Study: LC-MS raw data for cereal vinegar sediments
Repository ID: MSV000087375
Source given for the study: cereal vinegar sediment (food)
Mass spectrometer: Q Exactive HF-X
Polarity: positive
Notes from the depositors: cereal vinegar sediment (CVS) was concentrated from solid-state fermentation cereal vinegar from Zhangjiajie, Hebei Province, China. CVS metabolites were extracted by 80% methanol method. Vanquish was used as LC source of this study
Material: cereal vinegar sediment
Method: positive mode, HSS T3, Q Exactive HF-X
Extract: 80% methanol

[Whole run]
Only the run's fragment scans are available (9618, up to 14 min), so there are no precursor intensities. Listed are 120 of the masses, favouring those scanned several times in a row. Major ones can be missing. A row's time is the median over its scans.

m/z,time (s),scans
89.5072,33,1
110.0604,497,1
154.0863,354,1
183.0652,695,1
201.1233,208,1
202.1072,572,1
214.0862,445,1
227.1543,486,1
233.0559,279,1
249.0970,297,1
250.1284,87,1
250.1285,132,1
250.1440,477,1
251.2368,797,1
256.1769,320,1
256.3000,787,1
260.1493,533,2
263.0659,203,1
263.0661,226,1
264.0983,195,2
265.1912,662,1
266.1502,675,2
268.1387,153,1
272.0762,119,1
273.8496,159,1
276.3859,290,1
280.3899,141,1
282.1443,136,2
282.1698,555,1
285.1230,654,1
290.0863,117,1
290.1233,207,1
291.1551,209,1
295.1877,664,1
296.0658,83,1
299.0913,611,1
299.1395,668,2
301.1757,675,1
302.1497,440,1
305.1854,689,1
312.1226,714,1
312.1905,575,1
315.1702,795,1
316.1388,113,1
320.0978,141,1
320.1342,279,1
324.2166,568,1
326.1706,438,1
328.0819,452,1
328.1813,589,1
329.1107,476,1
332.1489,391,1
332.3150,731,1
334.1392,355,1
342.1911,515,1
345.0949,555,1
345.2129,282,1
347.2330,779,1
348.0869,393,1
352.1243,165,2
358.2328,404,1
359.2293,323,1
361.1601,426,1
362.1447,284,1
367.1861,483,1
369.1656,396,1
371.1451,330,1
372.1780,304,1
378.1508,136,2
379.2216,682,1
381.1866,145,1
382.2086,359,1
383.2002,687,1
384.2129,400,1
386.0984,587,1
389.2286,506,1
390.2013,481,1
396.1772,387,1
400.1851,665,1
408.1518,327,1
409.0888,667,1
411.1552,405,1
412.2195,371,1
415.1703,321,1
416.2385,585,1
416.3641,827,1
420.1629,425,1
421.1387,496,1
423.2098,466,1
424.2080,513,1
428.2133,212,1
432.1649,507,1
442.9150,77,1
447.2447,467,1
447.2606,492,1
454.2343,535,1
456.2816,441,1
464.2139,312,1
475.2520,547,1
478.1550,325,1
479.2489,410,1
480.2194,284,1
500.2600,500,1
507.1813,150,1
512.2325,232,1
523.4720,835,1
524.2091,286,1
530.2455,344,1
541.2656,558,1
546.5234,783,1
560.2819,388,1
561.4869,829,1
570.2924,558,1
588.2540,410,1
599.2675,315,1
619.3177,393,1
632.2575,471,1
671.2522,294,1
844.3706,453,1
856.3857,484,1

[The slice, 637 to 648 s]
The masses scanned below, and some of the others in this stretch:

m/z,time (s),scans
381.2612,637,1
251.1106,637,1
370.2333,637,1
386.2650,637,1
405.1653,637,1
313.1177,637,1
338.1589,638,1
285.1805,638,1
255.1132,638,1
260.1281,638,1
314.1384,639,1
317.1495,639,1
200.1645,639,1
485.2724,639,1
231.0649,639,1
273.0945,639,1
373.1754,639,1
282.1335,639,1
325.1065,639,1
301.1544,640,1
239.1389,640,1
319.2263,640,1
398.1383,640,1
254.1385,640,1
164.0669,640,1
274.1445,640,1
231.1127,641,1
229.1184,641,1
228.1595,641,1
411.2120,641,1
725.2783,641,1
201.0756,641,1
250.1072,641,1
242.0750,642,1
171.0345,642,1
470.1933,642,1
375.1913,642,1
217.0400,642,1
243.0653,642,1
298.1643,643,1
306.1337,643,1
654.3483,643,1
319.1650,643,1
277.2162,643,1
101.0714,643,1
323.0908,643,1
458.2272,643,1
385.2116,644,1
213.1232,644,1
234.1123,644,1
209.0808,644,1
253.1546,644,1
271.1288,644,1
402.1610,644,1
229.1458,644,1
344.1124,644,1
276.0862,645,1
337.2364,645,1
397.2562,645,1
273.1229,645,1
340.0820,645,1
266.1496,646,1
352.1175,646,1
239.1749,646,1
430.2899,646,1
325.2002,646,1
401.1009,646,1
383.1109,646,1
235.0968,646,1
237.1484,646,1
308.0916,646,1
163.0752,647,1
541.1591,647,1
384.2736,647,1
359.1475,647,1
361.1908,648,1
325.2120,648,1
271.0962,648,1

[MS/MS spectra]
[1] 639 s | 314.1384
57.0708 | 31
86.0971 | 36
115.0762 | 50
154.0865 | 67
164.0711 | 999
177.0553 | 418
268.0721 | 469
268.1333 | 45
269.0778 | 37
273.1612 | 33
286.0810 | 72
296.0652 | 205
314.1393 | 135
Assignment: C18H20NO4+; most likely C18H19NO4 as [M+H]+. No structure assigned.
Peaks:
- 314.1393: C18H20NO4+ (precursor)
- 177.0553: C10H9O3+ (C8H11NO lost)
- 164.0711: C9H10NO2+ (C9H10O2 lost)
- 154.0865: C8H12NO2+ (C10H8O2 lost)
- 115.0762: C6H11O2+ (C12H9NO2 lost)

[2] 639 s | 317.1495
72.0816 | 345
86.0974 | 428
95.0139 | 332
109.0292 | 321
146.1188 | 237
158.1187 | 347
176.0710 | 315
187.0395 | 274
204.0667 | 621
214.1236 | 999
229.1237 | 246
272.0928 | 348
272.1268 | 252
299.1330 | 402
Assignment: Losses from the precursor: C2H7N to 272.0928. Formula candidates: C17H21N2O4+, score 0.89. Top candidate: [M+H]+ of C17H20N2O4. Assuming C17H21N2O4+: assigned ions: 272.0928 C15H14NO4+, 229.1237 C15H17O2+, 214.1236 C14H16NO+, 204.0667 C11H10NO3+, 187.0395 C11H7O3+, 176.0710 C10H10NO2+, 158.1187 C8H16NO2+, 146.1188 C7H16NO2+, 109.0292 C6H5O2+, 95.0139 C5H3O2+, 86.0974 C5H12N+, 72.0816 C4H10N+. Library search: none.

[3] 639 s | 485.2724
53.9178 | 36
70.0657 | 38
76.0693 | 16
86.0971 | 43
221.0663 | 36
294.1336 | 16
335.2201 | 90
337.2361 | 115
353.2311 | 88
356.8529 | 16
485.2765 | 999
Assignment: Losses from the precursor: C5H8O4 to 353.2311. Fragments with one fitting formula: 86.0971 C5H12N+, 70.0657 C4H8N+. Often a marker: 86.0971 (leucine or isoleucine immonium), 70.0657 (proline immonium); isomers are possible. Formula: undetermined. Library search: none.

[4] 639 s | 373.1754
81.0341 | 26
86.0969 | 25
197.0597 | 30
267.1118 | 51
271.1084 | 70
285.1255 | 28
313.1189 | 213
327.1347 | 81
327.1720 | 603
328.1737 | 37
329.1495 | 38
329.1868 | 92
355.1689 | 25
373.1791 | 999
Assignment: The ion is C20H25N2O5+.
Peaks:
- 373.1791: C20H25N2O5+ (precursor)
- 329.1868: C19H25N2O3+ (CO2 lost)
- 327.1720: C19H23N2O3+ (CH2O2 lost)
- 327.1347: C18H19N2O4+ (C2H6O lost)
- 313.1189: C17H17N2O4+ (C3H8O lost)
- 285.1255: C16H17N2O3+ (C4H8O2 lost)
- 271.1084: C15H15N2O3+ (C5H10O2 lost)
- 197.0597: C13H9O2+ (C7H16N2O3 lost)
- 86.0969: C5H12N+
- 81.0341: C5H5O+

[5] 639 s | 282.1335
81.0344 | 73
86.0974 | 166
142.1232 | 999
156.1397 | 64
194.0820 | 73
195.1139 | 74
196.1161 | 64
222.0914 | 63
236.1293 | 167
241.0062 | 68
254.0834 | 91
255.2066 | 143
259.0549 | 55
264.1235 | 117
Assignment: Best ion formula, uncertain: C14H20NO5+.
Peaks:
- 264.1235: C14H18NO4+ (H2O lost)
- 236.1293: C13H18NO3+ (CH2O2 lost)
- 194.0820: C10H12NO3+ (C4H8O2 lost)
- 142.1232: C8H16NO+ (C6H4O4 lost)
- 86.0974: C5H12N+ (C9H8O5 lost)
- 81.0344: C5H5O+

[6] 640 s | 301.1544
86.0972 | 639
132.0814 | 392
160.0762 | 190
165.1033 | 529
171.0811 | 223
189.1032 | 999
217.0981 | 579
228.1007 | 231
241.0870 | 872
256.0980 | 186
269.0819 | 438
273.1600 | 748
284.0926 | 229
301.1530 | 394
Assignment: Best ion formula, uncertain: C17H21N2O3+.
Peaks:
- 301.1530: C17H21N2O3+ (precursor)
- 273.1600: C16H21N2O2+ (CO lost)
- 256.0980: C15H14NO3+ (C2H7N lost)
- 241.0870: C15H13O3+ (C2H8N2 lost)
- 217.0981: C12H13N2O2+ (C5H8O lost)
- 189.1032: C11H13N2O+ (C6H8O2 lost)
- 171.0811: C12H11O+ (C5H10N2O2 lost)
- 165.1033: C9H13N2O+ (C8H8O2 lost)
- 160.0762: C10H10NO+ (C7H11NO2 lost)
- 132.0814: C9H10N+ (C8H11NO3 lost)
- 86.0972: C5H12N+

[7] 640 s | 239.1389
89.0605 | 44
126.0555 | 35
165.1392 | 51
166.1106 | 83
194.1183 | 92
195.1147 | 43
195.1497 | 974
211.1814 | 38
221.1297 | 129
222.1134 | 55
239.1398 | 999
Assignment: The ion is C12H19N2O3+.
Peaks:
- 239.1398: C12H19N2O3+ (precursor)
- 222.1134: C12H16NO3+ (NH3 lost)
- 221.1297: C12H17N2O2+ (H2O lost)
- 195.1497: C11H19N2O+ (CO2 lost)
- 195.1147: C10H15N2O2+ (C2H4O lost)
- 194.1183: C11H16NO2+ (CH3NO lost)
- 165.1392: C10H17N2+ (C2H2O3 lost)

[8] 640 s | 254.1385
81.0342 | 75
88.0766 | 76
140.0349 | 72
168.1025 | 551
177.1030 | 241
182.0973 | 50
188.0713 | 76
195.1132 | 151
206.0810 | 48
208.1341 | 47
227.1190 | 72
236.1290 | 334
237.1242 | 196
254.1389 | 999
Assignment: The ion is C13H20NO4+.
Peaks:
- 254.1389: C13H20NO4+ (precursor)
- 236.1290: C13H18NO3+ (H2O lost)
- 208.1341: C12H18NO2+ (CH2O2 lost)
- 188.0713: C11H10NO2+
- 182.0973: C13H12N+
- 168.1025: C9H14NO2+ (C4H6O2 lost)
- 140.0349: C6H6NO3+ (C7H14O lost)
- 88.0766: C4H10NO+ (C9H10O3 lost)
- 81.0342: C5H5O+ (C8H15NO3 lost)

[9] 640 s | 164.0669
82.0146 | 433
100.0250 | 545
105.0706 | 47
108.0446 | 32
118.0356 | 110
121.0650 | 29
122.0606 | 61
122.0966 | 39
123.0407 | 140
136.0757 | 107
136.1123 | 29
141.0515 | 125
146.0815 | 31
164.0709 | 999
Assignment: Fragments with one fitting formula: 105.0706 C8H9+. Formula: undetermined. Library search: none.

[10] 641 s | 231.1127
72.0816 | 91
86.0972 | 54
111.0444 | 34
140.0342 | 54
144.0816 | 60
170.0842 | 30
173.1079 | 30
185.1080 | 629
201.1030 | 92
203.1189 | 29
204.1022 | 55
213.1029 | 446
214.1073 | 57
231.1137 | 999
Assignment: C13H15N2O2+; most likely C13H14N2O2 as [M+H]+. No structure assigned.
Peaks:
- 231.1137: C13H15N2O2+ (precursor)
- 213.1029: C13H13N2O+ (H2O lost)
- 204.1022: C12H14NO2+ (HCN lost)
- 203.1189: C12H15N2O+ (CO lost)
- 201.1030: C12H13N2O+ (CH2O lost)
- 185.1080: C12H13N2+ (CH2O2 lost)
- 173.1079: C11H13N2+ (C2H2O2 lost)
- 144.0816: C10H10N+ (C3H5NO2 lost)
- 111.0444: C6H7O2+ (C7H8N2 lost)
- 72.0816: C4H10N+ (C9H5NO2 lost)

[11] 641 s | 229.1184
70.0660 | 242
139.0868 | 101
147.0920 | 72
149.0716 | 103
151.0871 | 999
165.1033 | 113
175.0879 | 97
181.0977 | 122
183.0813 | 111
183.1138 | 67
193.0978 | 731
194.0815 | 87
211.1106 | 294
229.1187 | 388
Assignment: C10H17N2O4+; most likely C10H16N2O4 as [M+H]+. No structure assigned. Likely class: Diazines.
Peaks:
- 229.1187: C10H17N2O4+ (precursor)
- 194.0815: C10H12NO3+ (H2O + NH3 lost)
- 193.0978: C10H13N2O2+ (2 H2O lost)
- 183.1138: C9H15N2O2+ (CH2O2 lost)
- 181.0977: C9H13N2O2+ (CH4O2 lost)
- 175.0879: C10H11N2O+ (3 H2O lost)
- 165.1033: C9H13N2O+ (CH2O2 + H2O lost)
- 151.0871: C8H11N2O+ (C2H6O3 lost)
- 149.0716: C8H9N2O+
- 147.0920: C9H11N2+
- 139.0868: C7H11N2O+ (C3H6O3 lost)
- 70.0660: C4H8N+ (C6H9NO4 lost)

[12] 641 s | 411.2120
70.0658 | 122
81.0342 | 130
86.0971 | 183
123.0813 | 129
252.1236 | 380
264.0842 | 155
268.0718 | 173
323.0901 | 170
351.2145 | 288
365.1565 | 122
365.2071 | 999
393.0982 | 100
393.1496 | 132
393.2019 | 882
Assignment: Fragments with one fitting formula: 123.0813 C8H11O+, 86.0971 C5H12N+, 81.0342 C5H5O+, 70.0658 C4H8N+. Often a marker: 86.0971 (leucine or isoleucine immonium); isomers are possible. Formula: undetermined. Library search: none.

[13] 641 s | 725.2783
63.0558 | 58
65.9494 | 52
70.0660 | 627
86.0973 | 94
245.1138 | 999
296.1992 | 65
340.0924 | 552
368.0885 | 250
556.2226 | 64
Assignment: Fragments with one fitting formula: 86.0973 C5H12N+, 70.0660 C4H8N+. Often a marker: 70.0660 (proline immonium); isomers are possible. Formula: undetermined. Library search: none.

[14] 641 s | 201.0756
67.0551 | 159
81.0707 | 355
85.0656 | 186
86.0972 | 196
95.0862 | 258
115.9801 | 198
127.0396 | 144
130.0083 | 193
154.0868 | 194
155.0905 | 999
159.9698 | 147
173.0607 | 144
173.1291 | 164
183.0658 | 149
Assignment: Losses from the precursor: H2O to 183.0658. Fragments with one fitting formula: 127.0396 C6H7O3+, 95.0862 C7H11+, 85.0656 C5H9O+, 81.0707 C6H9+, 67.0551 C5H7+. Formula: undetermined. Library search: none.

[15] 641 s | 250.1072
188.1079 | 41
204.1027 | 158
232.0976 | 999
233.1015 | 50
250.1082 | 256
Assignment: The ion is C13H16NO4+.
Peaks:
- 250.1082: C13H16NO4+ (precursor)
- 232.0976: C13H14NO3+ (H2O lost)
- 204.1027: C12H14NO2+ (CH2O2 lost)
- 188.1079: C12H14NO+ (CH2O3 lost)

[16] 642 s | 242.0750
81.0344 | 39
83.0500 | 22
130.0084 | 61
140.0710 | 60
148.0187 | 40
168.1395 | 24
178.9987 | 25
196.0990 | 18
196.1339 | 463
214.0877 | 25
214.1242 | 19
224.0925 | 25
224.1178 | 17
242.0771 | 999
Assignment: Formula: undetermined. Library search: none.

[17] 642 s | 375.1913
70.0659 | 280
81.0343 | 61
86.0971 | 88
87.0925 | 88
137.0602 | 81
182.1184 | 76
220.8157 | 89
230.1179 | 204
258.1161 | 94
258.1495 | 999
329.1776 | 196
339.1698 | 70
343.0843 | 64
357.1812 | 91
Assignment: C20H27N2O5+; most likely C20H26N2O5 as [M+H]+. No structure assigned.
Peaks:
- 357.1812: C20H25N2O4+ (H2O lost)
- 258.1495: C16H20NO2+ (C4H7NO3 lost)
- 230.1179: C14H16NO2+ (C6H11NO3 lost)
- 182.1184: C10H16NO2+ (C10H11NO3 lost)
- 137.0602: C8H9O2+
- 87.0925: C4H11N2+
- 86.0971: C5H12N+
- 81.0343: C5H5O+
- 70.0659: C4H8N+

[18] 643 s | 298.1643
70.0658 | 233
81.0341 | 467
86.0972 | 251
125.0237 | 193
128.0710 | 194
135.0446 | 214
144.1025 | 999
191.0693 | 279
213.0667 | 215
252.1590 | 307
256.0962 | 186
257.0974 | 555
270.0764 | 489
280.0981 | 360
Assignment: Best ion formula, uncertain: C15H24NO5+.

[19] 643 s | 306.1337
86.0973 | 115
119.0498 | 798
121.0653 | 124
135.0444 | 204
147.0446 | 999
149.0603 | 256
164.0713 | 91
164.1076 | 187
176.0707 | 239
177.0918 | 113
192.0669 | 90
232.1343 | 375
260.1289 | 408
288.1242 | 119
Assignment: The ion is C16H20NO5+.
Peaks:
- 288.1242: C16H18NO4+ (H2O lost)
- 260.1289: C15H18NO3+ (CH2O2 lost)
- 232.1343: C14H18NO2+ (C2H2O3 lost)
- 192.0669: C10H10NO3+ (C6H10O2 lost)
- 177.0918: C11H13O2+ (C5H7NO3 lost)
- 176.0707: C10H10NO2+ (C6H10O3 lost)
- 164.1076: C10H14NO+ (C6H6O4 lost)
- 164.0713: C9H10NO2+ (C7H10O3 lost)
- 149.0603: C9H9O2+ (C7H11NO3 lost)
- 147.0446: C9H7O2+ (C7H13NO3 lost)
- 135.0444: C8H7O2+ (C8H13NO3 lost)
- 121.0653: C8H9O+ (C8H11NO4 lost)
- 119.0498: C8H7O+ (C8H13NO4 lost)
- 86.0973: C5H12N+

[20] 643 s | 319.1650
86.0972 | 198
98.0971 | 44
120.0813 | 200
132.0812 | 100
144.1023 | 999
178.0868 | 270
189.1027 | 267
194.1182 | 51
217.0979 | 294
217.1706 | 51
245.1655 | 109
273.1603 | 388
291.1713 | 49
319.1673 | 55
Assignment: C17H23N2O4+; most likely C17H22N2O4 as [M+H]+. No structure assigned. Likely class: Carboxylic acids and derivatives.
Peaks:
- 319.1673: C17H23N2O4+ (precursor)
- 291.1713: C16H23N2O3+ (CO lost)
- 273.1603: C16H21N2O2+ (CH2O2 lost)
- 245.1655: C15H21N2O+ (C2H2O3 lost)
- 217.1706: C14H21N2+ (C3H2O4 lost)
- 217.0979: C12H13N2O2+ (C5H10O2 lost)
- 194.1182: C11H16NO2+ (C6H7NO2 lost)
- 189.1027: C11H13N2O+ (C6H10O3 lost)
- 178.0868: C10H12NO2+ (C7H11NO2 lost)
- 144.1023: C7H14NO2+ (C10H9NO2 lost)
- 132.0812: C9H10N+ (C8H13NO4 lost)
- 120.0813: C8H10N+ (C9H13NO4 lost)
- 98.0971: C6H12N+
- 86.0972: C5H12N+

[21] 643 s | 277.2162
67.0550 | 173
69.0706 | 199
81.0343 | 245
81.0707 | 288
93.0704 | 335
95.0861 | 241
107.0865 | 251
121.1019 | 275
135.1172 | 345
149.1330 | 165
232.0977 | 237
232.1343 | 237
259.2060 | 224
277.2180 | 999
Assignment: Losses from the precursor: H2O to 259.2060. Fragments with one fitting formula: 149.1330 C11H17+, 135.1172 C10H15+, 121.1019 C9H13+, 107.0865 C8H11+, 95.0861 C7H11+, 93.0704 C7H9+, 81.0707 C6H9+, 81.0343 C5H5O+, 69.0706 C5H9+, 67.0550 C5H7+. Formula: undetermined. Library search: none.

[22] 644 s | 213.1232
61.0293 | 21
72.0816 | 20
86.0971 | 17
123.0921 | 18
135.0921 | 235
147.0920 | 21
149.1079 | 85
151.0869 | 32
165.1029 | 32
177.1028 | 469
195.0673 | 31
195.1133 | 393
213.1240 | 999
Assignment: C10H17N2O3+; most likely C10H16N2O3 as [M+H]+. No structure assigned. Likely class: Diazines.
Peaks:
- 213.1240: C10H17N2O3+ (precursor)
- 195.1133: C10H15N2O2+ (H2O lost)
- 177.1028: C10H13N2O+ (2 H2O lost)
- 165.1029: C9H13N2O+ (CH4O2 lost)
- 151.0869: C8H11N2O+ (C2H6O2 lost)
- 149.1079: C9H13N2+ (CH2O2 + H2O lost)
- 147.0920: C9H11N2+
- 135.0921: C8H11N2+ (C2H6O3 lost)
- 72.0816: C4H10N+ (C6H7NO3 lost)
- 61.0293: C2H5O2+ (C8H12N2O lost)
Candidates for C10H16N2O3 [M+H]+, with the chance of each:
- Cc1cnc(C)c(CC(O)C(O)CO)n1 (in silico), p=0.08
- 4-(5,6-dimethylpyrazin-2-yl)butane-1,2,3-triol, Cc1ncc(CC(O)C(O)CO)nc1C, p=0.07
- Cc1cnc(CC(O)C(O)CO)c(C)n1 (in silico), p=0.04
- none of these, p=0.81

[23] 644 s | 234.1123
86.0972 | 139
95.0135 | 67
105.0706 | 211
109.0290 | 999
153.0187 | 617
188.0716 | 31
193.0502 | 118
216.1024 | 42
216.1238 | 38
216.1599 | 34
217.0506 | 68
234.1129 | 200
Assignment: The ion is C13H16NO3+.
Peaks:
- 234.1129: C13H16NO3+ (precursor)
- 216.1024: C13H14NO2+ (H2O lost)
- 109.0290: C6H5O2+ (C7H11NO lost)
- 105.0706: C8H9+ (C5H7NO3 lost)
- 95.0135: C5H3O2+ (C8H13NO lost)
- 86.0972: C5H12N+ (C8H4O3 lost)

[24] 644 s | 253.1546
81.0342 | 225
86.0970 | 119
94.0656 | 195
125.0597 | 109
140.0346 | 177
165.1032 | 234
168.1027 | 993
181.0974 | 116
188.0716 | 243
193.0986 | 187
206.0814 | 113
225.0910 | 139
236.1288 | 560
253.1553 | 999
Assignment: Best ion formula, uncertain: C13H21N2O3+.
Peaks:
- 253.1553: C13H21N2O3+ (precursor)
- 236.1288: C13H18NO3+ (NH3 lost)
- 193.0986: C10H13N2O2+ (C3H8O lost)
- 181.0974: C9H13N2O2+ (C4H8O lost)
- 168.1027: C9H14NO2+ (C4H7NO lost)
- 165.1032: C9H13N2O+ (C4H8O2 lost)
- 140.0346: C6H6NO3+ (C7H15N lost)
- 125.0597: C7H9O2+ (C6H12N2O lost)
- 94.0656: C6H8N+ (C7H13NO3 lost)
- 86.0970: C5H12N+ (C8H9NO3 lost)
- 81.0342: C5H5O+ (C8H16N2O2 lost)

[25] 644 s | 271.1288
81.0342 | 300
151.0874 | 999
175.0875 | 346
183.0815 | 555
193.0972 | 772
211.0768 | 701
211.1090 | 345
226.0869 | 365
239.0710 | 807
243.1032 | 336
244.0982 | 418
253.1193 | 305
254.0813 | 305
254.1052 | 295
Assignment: C12H19N2O5+; most likely C12H18N2O5 as [M+H]+. No structure assigned.

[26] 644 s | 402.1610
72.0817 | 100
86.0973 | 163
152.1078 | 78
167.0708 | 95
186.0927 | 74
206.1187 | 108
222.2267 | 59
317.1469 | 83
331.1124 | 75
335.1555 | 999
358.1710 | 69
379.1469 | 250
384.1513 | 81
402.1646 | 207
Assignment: Fragments with one fitting formula: 152.1078 C9H14NO+, 86.0973 C5H12N+, 72.0817 C4H10N+. Often a marker: 86.0973 (leucine or isoleucine immonium); isomers are possible. Formula candidates: C18H29ClN3O3S+, score 0.09. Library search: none.

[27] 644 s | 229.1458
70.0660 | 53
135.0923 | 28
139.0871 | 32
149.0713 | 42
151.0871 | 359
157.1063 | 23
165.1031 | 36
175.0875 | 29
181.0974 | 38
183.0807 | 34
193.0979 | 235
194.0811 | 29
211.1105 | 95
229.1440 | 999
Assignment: Fragments with one fitting formula: 135.0923 C8H11N2+, 70.0660 C4H8N+. Formula: undetermined. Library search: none.

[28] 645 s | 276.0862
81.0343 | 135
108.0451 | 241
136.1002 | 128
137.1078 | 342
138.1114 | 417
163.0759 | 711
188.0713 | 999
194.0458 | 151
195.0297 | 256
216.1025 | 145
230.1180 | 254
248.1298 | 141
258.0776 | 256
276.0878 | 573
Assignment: Best ion formula, uncertain: C14H14NO5+.
Peaks:
- 276.0878: C14H14NO5+ (precursor)
- 258.0776: C14H12NO4+ (H2O lost)
- 195.0297: C9H7O5+ (C5H7N lost)
- 194.0458: C9H8NO4+ (C5H6O lost)
- 188.0713: C11H10NO2+ (C3H4O3 lost)
- 163.0759: C10H11O2+ (C4H3NO3 lost)
- 108.0451: C6H6NO+ (C8H8O4 lost)
- 81.0343: C5H5O+ (C9H9NO4 lost)
Candidates for C14H13NO5 [M+H]+, with the chance of each:
- 5-[3-(furan-2-yl)propanoylamino]-2-hydroxybenzoic acid, O=C(CCc1ccco1)Nc1ccc(O)c(C(=O)O)c1, p=0.11
- none of these, p=0.89

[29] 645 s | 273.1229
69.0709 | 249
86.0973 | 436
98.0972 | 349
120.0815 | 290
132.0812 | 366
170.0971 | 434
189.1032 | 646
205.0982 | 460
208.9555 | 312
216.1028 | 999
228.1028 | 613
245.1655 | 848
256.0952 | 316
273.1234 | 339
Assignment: Best ion formula, uncertain: C15H17N2O3+.
Peaks:
- 273.1234: C15H17N2O3+ (precursor)
- 228.1028: C14H14NO2+ (CH3NO lost)
- 216.1028: C13H14NO2+ (C2H3NO lost)
- 205.0982: C11H13N2O2+ (C4H4O lost)
- 189.1032: C11H13N2O+ (C4H4O2 lost)
- 170.0971: C12H12N+ (C3H5NO3 lost)
- 132.0812: C9H10N+ (C6H7NO3 lost)
- 120.0815: C8H10N+ (C7H7NO3 lost)
- 98.0972: C6H12N+ (C9H5NO3 lost)
- 86.0973: C5H12N+ (C10H5NO3 lost)
- 69.0709: C5H9+

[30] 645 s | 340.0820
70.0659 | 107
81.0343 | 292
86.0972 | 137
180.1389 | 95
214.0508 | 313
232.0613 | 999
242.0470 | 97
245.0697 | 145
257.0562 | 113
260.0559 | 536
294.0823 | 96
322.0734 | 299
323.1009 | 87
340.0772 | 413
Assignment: Formula C18H13NO6 ([M+H]+), rings plus double bonds: 13. No structure assigned.
Peaks:
- 322.0734: C18H12NO5+ (H2O lost)
- 260.0559: C13H10NO5+ (C5H4O lost)
- 245.0697: C13H11NO4+•
- 232.0613: C12H10NO4+ (C6H4O2 lost)
- 214.0508: C12H8NO3+ (C6H6O3 lost)
- 81.0343: C5H5O+

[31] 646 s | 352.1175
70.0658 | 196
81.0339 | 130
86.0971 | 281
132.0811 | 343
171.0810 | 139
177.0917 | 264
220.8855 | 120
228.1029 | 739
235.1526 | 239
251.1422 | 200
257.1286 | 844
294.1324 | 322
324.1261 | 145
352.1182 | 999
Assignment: Fragments with one fitting formula: 132.0811 C9H10N+, 86.0971 C5H12N+, 81.0339 C5H5O+, 70.0658 C4H8N+. Often a marker: 86.0971 (leucine or isoleucine immonium), 70.0658 (proline immonium); isomers are possible. Formula: undetermined. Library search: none.

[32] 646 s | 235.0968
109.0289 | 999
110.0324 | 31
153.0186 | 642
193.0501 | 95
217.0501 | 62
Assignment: C13H15O4+; most likely C13H14O4 as [M+H]+. No structure assigned.
Peaks:
- 193.0501: C10H9O4+ (C3H6 lost)
- 153.0186: C7H5O4+ (C6H10 lost)
- 109.0289: C6H5O2+ (C7H10O2 lost)

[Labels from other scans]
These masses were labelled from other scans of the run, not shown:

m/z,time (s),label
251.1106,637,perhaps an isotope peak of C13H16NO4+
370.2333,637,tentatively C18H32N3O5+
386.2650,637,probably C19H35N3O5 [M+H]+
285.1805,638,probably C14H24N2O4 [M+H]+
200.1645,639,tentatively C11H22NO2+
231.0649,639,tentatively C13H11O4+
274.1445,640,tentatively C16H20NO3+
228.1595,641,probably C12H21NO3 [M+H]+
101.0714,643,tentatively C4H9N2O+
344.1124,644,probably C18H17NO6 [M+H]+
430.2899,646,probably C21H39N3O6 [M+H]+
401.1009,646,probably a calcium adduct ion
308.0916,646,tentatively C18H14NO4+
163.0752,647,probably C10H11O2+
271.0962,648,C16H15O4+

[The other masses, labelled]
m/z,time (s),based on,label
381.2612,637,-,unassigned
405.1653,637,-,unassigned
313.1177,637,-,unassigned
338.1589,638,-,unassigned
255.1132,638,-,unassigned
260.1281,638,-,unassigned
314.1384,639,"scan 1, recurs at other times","probably C18H19NO4 [M+H]+ (perhaps background, or a peak's tail)"
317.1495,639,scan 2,unassigned
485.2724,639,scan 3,unassigned
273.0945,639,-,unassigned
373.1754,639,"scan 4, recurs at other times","C20H25N2O5+ (perhaps background, or a peak's tail)"
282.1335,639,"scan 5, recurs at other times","tentatively C14H20NO5+ (perhaps background, or a peak's tail)"
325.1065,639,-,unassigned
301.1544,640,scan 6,tentatively C17H21N2O3+
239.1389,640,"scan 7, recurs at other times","C12H19N2O3+ (perhaps background, or a peak's tail)"
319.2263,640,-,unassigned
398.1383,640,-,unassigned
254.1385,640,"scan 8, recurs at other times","C13H20NO4+ (perhaps background, or a peak's tail)"
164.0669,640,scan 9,unassigned
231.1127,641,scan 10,probably C13H14N2O2 [M+H]+
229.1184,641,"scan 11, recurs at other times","probably C10H16N2O4 [M+H]+ (perhaps background, or a peak's tail)"
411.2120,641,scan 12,unassigned
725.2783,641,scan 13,unassigned
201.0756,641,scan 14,unassigned
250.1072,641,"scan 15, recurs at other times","C13H16NO4+ (perhaps background, or a peak's tail)"
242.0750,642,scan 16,unassigned
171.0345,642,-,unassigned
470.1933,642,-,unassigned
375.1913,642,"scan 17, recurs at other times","probably C20H26N2O5 [M+H]+ (perhaps background, or a peak's tail)"
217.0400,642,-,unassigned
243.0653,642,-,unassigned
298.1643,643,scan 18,tentatively C15H24NO5+
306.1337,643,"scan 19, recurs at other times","C16H20NO5+ (perhaps background, or a peak's tail)"
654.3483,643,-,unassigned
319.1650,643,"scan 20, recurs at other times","probably C17H22N2O4 [M+H]+ (perhaps background, or a peak's tail)"
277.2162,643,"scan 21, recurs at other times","unassigned (perhaps background, or a peak's tail)"
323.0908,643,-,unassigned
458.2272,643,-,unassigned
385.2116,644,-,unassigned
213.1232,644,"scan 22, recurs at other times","probably C10H16N2O3 [M+H]+ (perhaps background, or a peak's tail)"
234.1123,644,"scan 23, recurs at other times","C13H16NO3+ (perhaps background, or a peak's tail)"
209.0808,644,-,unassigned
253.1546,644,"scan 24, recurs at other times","tentatively C13H21N2O3+ (perhaps background, or a peak's tail)"
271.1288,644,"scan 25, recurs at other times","probably C12H18N2O5 [M+H]+ (perhaps background, or a peak's tail)"
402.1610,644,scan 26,unassigned
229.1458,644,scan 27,unassigned
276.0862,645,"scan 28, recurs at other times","tentatively C14H14NO5+ (perhaps background, or a peak's tail)"
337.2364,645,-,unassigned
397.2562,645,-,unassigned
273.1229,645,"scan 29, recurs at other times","tentatively C15H17N2O3+ (perhaps background, or a peak's tail)"
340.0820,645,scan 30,probably C18H13NO6 [M+H]+
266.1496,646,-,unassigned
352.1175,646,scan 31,unassigned
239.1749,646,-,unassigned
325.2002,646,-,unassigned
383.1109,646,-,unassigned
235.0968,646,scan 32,probably C13H14O4 [M+H]+
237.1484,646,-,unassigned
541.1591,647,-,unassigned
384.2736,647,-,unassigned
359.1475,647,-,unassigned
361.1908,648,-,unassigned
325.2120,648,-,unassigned